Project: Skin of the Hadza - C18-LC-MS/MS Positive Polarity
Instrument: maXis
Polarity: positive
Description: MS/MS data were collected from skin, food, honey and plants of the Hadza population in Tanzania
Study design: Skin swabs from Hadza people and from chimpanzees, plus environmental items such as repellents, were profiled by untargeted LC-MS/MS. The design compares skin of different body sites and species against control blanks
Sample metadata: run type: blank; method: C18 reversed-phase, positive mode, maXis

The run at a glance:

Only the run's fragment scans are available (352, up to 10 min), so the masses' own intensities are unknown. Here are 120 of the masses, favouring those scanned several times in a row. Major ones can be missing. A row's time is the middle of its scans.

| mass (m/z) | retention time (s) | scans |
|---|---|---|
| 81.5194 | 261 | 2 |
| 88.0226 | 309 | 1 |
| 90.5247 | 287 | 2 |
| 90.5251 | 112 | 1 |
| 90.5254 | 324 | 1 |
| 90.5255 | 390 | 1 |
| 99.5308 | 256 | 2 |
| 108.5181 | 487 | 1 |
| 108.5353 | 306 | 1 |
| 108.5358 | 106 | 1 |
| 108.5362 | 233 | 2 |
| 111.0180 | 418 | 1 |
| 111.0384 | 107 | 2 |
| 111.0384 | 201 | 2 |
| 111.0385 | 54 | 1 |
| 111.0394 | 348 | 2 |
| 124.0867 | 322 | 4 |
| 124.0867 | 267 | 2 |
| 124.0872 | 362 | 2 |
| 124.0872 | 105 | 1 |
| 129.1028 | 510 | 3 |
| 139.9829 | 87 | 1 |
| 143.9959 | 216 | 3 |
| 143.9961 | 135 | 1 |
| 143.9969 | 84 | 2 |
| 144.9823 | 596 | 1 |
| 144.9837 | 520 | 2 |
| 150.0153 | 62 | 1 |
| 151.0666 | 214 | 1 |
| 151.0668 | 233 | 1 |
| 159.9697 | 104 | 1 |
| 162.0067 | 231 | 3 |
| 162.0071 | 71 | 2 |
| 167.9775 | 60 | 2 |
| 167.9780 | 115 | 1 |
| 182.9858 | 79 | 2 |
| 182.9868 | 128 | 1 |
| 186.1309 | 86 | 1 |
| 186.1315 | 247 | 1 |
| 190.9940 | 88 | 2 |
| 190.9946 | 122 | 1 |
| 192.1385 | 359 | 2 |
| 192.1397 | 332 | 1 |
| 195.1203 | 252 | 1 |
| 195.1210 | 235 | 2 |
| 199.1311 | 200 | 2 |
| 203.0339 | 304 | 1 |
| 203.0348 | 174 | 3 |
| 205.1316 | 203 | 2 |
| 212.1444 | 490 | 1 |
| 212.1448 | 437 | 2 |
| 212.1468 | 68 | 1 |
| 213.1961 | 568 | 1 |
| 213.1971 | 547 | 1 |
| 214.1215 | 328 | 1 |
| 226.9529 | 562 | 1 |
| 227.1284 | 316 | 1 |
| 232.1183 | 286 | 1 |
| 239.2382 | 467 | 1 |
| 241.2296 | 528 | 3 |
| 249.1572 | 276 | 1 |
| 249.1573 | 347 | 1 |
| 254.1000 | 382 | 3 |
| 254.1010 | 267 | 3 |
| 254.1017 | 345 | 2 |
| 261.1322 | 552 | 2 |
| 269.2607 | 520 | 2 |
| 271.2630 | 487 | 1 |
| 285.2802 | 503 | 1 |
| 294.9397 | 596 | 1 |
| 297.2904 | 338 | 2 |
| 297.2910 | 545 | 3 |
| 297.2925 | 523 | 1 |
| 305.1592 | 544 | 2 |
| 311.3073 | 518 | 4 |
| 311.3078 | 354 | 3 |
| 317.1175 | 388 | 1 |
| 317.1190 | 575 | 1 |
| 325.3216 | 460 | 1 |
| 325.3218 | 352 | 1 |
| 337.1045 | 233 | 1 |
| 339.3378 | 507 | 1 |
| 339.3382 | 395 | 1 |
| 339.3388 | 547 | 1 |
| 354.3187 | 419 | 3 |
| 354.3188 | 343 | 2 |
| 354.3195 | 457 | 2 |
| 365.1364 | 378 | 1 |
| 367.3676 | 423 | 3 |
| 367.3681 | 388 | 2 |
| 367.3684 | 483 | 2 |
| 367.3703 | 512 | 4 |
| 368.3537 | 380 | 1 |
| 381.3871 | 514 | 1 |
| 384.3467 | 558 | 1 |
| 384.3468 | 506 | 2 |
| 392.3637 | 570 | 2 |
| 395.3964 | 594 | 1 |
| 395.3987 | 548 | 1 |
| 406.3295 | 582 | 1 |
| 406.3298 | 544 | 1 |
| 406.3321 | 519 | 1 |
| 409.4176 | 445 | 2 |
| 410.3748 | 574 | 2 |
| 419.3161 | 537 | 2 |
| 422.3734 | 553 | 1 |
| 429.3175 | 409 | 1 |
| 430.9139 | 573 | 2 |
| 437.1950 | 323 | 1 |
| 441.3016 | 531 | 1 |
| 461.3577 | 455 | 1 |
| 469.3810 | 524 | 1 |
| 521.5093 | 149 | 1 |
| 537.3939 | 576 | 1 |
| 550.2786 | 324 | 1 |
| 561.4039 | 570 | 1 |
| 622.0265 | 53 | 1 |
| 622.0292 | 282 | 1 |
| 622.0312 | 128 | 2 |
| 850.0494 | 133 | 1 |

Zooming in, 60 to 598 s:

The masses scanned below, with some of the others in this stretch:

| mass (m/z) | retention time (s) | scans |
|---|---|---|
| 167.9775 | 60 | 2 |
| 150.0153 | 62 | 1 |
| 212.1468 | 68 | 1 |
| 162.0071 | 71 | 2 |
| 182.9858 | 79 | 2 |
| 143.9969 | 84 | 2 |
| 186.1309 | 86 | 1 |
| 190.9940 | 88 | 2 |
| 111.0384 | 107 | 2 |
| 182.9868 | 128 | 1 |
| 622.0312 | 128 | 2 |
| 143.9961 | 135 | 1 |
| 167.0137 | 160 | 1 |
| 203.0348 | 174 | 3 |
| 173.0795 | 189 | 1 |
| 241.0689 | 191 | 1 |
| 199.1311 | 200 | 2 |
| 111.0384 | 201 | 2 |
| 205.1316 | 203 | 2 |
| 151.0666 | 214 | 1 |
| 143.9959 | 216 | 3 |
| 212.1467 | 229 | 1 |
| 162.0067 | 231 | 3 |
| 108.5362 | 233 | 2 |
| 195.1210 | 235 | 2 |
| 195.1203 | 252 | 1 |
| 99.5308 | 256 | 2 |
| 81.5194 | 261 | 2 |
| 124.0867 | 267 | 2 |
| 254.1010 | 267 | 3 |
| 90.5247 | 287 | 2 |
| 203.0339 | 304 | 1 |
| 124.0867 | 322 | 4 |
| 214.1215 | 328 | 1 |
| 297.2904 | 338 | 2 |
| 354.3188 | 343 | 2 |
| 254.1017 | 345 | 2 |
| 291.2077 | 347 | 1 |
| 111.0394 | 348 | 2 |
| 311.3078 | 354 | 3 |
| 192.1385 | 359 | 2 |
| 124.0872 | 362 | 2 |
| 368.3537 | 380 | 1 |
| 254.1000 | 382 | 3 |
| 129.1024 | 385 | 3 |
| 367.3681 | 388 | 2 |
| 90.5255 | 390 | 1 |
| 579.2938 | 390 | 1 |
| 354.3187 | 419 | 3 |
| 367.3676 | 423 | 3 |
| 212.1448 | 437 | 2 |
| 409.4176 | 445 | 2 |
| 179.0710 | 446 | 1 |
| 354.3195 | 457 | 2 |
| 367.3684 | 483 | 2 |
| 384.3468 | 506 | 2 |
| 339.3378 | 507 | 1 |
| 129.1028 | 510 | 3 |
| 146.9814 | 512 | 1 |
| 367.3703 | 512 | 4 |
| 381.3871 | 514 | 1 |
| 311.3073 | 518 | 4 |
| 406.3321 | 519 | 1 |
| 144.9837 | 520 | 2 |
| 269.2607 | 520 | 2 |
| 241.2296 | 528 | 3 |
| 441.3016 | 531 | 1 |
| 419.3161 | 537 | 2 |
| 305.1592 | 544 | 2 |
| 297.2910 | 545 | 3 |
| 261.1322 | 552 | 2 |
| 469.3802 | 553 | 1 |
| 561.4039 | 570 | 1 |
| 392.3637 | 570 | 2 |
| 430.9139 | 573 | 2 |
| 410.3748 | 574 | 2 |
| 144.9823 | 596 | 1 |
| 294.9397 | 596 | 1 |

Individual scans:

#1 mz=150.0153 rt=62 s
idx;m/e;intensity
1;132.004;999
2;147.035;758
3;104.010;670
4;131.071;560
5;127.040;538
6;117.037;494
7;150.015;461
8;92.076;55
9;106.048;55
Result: Mass differences fit H2O to 132.004, CH2O2 to 104.010.

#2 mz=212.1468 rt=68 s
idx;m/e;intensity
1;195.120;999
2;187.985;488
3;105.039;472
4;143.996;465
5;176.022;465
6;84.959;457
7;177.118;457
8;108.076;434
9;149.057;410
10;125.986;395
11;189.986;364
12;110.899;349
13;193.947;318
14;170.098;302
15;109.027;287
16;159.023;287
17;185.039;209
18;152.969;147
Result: Mass differences fit NH3 to 195.120.

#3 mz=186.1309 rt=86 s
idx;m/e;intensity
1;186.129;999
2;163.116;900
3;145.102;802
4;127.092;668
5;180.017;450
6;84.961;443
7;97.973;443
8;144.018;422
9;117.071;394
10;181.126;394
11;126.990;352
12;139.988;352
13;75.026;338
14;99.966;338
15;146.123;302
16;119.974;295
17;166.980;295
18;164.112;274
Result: By mass alone: 117.071 C9H9+.

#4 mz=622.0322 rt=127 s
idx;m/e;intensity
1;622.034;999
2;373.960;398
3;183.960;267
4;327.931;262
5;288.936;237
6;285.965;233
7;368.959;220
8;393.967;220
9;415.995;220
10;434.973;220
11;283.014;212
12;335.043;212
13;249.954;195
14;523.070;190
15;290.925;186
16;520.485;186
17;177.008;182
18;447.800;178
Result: No annotation.

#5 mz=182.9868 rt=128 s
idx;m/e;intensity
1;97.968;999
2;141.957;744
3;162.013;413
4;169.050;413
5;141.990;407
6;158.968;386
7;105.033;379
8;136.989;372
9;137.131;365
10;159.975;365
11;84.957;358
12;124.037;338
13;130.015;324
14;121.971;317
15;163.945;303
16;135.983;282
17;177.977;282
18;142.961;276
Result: Likely inorganic or metal-containing ion. This scan alone may not settle the call. (p = 0.76)

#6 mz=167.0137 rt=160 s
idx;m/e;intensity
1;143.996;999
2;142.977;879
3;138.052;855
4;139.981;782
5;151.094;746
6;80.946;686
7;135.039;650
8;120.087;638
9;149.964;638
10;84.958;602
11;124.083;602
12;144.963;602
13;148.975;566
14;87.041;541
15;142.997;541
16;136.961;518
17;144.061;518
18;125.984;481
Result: Unassigned.

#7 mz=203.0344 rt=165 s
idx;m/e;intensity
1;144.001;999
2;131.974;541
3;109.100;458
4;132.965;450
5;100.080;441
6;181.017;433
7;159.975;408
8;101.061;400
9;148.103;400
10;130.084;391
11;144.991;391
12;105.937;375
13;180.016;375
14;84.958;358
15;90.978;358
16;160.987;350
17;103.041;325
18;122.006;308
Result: Mass differences fit C3H6 to 160.987.

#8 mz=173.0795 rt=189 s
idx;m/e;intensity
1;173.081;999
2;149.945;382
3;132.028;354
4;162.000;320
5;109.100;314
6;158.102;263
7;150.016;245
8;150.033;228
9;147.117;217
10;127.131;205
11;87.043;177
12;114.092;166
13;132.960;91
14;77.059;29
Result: By mass alone: 87.043 C4H7O2+, 77.059 C3H9O2+.

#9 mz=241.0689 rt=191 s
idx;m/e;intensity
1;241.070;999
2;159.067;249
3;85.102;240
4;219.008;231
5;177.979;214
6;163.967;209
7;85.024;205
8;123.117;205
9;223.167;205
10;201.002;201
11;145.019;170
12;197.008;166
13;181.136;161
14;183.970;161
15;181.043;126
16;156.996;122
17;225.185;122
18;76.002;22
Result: Tentative composition C9H14NaO6+. This scan alone may not settle the call.

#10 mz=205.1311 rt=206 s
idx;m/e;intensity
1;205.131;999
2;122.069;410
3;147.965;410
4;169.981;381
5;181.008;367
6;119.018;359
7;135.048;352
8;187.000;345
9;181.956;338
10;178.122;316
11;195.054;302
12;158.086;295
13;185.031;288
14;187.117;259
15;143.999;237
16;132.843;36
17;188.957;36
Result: The ion is C10H18N2NaO+. Another ion of the same compound would help confirm this. Some main peaks are unassigned, so the spectrum may be mixed.

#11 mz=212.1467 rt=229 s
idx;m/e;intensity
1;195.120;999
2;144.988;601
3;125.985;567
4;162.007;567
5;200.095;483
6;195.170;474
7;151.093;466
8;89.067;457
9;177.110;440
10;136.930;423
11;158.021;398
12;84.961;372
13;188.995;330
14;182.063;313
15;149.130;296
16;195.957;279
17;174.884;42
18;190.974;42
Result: Mass differences fit NH3 to 195.120, H2O + NH3 to 177.110.

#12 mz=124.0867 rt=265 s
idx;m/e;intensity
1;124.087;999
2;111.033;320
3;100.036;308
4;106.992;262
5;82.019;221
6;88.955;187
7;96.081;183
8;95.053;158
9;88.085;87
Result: Tentative composition C6H10N3+. This scan alone may not settle the call.

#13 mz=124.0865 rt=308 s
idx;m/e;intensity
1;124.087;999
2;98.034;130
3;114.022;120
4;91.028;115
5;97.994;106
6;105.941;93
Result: The ion is C6H10N3+. This scan alone may not settle the call.

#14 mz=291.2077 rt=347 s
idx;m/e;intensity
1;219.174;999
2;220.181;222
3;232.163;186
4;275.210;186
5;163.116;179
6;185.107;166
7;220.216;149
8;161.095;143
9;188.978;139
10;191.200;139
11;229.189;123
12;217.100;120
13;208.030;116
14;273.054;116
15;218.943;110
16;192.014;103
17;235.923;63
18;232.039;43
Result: Ranked ion formulas (unconfirmed): C17H27N2O2+, score 0.16.

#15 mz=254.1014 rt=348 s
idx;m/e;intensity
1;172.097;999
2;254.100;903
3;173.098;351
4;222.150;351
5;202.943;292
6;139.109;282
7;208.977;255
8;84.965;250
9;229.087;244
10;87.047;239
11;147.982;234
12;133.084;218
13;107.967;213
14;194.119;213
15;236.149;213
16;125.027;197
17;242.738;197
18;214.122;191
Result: [M+Na]+ of C10H17NO5; best candidate, uncertain: 2-[acetyl(2-acetyloxyethyl)amino]ethyl acetate, CC(=O)OCCN(CCOC(C)=O)C(C)=O. Some main peaks are unassigned, so the spectrum may be mixed.

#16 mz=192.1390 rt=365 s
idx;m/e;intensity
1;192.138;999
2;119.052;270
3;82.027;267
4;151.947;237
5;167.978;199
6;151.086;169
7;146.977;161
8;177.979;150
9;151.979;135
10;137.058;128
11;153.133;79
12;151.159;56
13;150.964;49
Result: The ion is C12H18NO+. This scan alone may not settle the call. Some main peaks are unassigned, so the spectrum may be mixed.

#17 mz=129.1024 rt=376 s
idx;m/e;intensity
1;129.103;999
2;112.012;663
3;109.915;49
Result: Tentative composition C6H13N2O+. This scan alone may not settle the call.

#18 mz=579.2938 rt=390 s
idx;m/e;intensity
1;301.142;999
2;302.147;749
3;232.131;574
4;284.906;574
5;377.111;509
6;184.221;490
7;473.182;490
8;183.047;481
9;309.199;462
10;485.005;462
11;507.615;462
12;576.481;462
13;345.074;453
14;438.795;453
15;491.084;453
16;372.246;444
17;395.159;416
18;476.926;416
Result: The ion is C32H44NaO8+. Another ion of the same compound would help confirm this. Some main peaks are unassigned, so the spectrum may be mixed.

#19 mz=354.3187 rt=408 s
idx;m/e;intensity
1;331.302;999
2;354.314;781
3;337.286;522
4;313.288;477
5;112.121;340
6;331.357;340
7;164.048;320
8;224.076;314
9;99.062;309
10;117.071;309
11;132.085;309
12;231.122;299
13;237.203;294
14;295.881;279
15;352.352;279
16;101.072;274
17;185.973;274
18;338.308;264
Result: By mass alone: 117.071 C9H9+, 101.072 C4H9N2O+.

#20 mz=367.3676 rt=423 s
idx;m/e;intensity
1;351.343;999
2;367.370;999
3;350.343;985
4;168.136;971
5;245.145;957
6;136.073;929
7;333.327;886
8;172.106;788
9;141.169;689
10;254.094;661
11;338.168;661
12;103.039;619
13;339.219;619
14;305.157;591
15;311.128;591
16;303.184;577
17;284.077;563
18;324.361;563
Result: Tentative composition C23H47N2O+. This scan alone may not settle the call. Some main peaks are unassigned, so the spectrum may be mixed.

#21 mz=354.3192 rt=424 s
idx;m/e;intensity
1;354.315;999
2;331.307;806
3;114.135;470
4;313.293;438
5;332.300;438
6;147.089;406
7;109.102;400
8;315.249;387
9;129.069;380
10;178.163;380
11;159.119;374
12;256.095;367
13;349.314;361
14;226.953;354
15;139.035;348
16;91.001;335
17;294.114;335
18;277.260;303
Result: By mass alone: 109.102 C8H13+.

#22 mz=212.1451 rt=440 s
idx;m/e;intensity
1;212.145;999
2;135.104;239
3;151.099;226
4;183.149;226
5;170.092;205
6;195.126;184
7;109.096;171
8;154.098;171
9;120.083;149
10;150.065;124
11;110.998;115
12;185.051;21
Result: Tentative composition C15H18N+. This scan alone may not settle the call.

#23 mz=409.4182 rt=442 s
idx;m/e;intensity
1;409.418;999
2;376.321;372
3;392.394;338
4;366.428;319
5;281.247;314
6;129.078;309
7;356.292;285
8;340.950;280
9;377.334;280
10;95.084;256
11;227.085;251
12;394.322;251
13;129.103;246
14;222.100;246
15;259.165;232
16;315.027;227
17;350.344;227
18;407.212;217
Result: Mass differences fit NH3 to 392.394, C3H9N to 350.344.

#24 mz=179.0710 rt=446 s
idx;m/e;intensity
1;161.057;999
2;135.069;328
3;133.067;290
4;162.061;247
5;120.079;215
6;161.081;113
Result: C10H11O3+; most likely C10H10O3 as [M+H]+. No structure assigned.

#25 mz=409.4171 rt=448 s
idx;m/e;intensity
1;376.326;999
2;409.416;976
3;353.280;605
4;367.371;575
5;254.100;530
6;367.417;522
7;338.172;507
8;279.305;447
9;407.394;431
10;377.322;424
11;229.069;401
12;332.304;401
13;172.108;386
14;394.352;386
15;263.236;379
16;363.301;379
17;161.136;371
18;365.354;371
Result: Mass differences fit C3H6 to 367.371.

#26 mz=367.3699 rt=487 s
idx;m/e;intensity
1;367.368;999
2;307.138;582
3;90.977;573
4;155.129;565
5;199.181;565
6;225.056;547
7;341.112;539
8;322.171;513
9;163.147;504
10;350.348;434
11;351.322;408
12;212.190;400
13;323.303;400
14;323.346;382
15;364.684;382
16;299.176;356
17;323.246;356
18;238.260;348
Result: No annotation.

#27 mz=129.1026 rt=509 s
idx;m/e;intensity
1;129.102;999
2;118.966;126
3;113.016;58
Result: Tentative composition C6H13N2O+. This scan alone may not settle the call.

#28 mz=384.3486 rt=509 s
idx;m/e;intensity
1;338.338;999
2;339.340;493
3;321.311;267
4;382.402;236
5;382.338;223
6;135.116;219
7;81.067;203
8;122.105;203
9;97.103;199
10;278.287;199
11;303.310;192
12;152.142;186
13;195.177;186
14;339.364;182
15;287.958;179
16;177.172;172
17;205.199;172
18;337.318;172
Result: Tentative composition C23H46NO3+. Some main peaks are unassigned, so the spectrum may be mixed.

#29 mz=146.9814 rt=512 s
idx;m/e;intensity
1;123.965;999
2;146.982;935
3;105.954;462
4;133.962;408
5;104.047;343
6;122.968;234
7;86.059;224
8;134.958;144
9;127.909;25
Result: Likely inorganic or metal-containing ion. (p = 0.80)

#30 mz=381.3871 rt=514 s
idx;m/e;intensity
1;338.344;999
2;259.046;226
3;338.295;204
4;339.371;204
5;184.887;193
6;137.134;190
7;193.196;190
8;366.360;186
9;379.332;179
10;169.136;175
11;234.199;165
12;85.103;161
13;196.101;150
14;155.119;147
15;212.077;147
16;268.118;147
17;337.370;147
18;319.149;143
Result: Ranked ion formulas (unconfirmed): C24H49N2O+, score 0.16. By mass alone: 155.119 C8H15N2O+, 137.134 C10H17+.

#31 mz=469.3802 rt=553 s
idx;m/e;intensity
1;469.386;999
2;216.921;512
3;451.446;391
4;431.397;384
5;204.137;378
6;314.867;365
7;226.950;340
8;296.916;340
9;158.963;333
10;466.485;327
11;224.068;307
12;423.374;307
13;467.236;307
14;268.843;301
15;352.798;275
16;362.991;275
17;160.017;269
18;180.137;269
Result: Mass differences fit CH2O2 to 423.374.

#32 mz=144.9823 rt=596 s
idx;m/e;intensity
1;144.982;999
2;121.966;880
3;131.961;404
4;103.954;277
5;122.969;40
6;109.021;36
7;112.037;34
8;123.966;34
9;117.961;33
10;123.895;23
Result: Likely inorganic or metal-containing ion. (p = 0.80)

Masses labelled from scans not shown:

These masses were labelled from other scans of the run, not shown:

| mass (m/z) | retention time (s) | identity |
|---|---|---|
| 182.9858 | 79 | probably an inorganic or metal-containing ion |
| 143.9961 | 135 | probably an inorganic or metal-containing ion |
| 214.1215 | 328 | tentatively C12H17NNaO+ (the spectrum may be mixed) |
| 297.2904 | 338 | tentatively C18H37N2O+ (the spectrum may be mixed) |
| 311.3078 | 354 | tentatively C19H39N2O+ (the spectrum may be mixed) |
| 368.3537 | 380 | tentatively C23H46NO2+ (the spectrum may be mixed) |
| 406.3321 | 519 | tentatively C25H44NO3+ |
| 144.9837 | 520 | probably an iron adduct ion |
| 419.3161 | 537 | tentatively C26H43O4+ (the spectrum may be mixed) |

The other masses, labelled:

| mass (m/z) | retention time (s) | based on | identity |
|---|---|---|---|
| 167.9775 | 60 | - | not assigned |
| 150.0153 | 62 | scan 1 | not assigned |
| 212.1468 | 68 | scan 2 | not assigned |
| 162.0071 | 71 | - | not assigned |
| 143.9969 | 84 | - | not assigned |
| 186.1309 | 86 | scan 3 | not assigned |
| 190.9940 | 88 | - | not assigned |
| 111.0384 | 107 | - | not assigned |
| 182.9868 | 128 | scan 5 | probably an inorganic or metal-containing ion |
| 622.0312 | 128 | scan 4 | not assigned |
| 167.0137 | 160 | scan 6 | not assigned |
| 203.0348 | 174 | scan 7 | not assigned |
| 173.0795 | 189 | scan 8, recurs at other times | not assigned (perhaps background, or a peak's tail) |
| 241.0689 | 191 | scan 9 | tentatively C9H14NaO6+ |
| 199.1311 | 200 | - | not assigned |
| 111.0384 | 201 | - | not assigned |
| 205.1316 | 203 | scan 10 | probably C10H18N2NaO+ (the spectrum may be mixed) |
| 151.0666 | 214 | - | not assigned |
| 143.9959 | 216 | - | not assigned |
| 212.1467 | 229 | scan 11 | not assigned |
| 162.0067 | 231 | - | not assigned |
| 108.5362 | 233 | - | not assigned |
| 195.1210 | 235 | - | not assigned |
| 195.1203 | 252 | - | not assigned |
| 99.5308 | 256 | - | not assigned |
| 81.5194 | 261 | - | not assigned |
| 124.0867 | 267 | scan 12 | tentatively C6H10N3+ |
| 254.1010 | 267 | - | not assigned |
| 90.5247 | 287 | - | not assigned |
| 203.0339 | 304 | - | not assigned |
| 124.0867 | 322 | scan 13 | probably C6H10N3+ |
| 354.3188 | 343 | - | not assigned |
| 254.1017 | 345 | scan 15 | tentatively 2-[acetyl(2-acetyloxyethyl)amino]ethyl acetate, C10H17NO5 [M+Na]+ (the spectrum may be mixed), usually a lab contaminant |
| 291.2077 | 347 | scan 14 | not assigned |
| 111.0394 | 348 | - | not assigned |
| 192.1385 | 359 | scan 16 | probably C12H18NO+ (the spectrum may be mixed) |
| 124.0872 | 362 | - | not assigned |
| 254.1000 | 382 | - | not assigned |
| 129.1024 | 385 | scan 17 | tentatively C6H13N2O+ |
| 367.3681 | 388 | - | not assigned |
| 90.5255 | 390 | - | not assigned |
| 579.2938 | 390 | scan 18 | probably C32H44NaO8+ (the spectrum may be mixed) |
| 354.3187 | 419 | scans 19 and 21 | not assigned |
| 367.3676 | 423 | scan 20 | tentatively C23H47N2O+ (the spectrum may be mixed) |
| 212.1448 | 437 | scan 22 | tentatively C15H18N+ |
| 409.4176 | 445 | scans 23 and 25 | not assigned |
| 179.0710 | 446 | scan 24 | probably C10H10O3 [M+H]+ |
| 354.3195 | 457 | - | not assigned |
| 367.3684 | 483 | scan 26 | not assigned |
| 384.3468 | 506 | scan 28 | tentatively C23H46NO3+ (the spectrum may be mixed) |
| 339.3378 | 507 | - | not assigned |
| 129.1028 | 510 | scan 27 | tentatively C6H13N2O+ |
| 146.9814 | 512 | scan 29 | probably an inorganic or metal-containing ion |
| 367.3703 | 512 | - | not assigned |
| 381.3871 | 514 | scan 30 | not assigned |
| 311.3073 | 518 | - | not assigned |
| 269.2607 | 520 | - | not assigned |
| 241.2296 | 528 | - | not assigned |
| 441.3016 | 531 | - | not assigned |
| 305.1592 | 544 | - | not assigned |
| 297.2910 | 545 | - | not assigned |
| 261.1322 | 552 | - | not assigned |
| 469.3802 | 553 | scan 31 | not assigned |
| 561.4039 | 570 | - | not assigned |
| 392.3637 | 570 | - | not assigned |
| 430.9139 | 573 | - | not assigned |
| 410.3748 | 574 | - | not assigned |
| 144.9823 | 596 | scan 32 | probably an inorganic or metal-containing ion |
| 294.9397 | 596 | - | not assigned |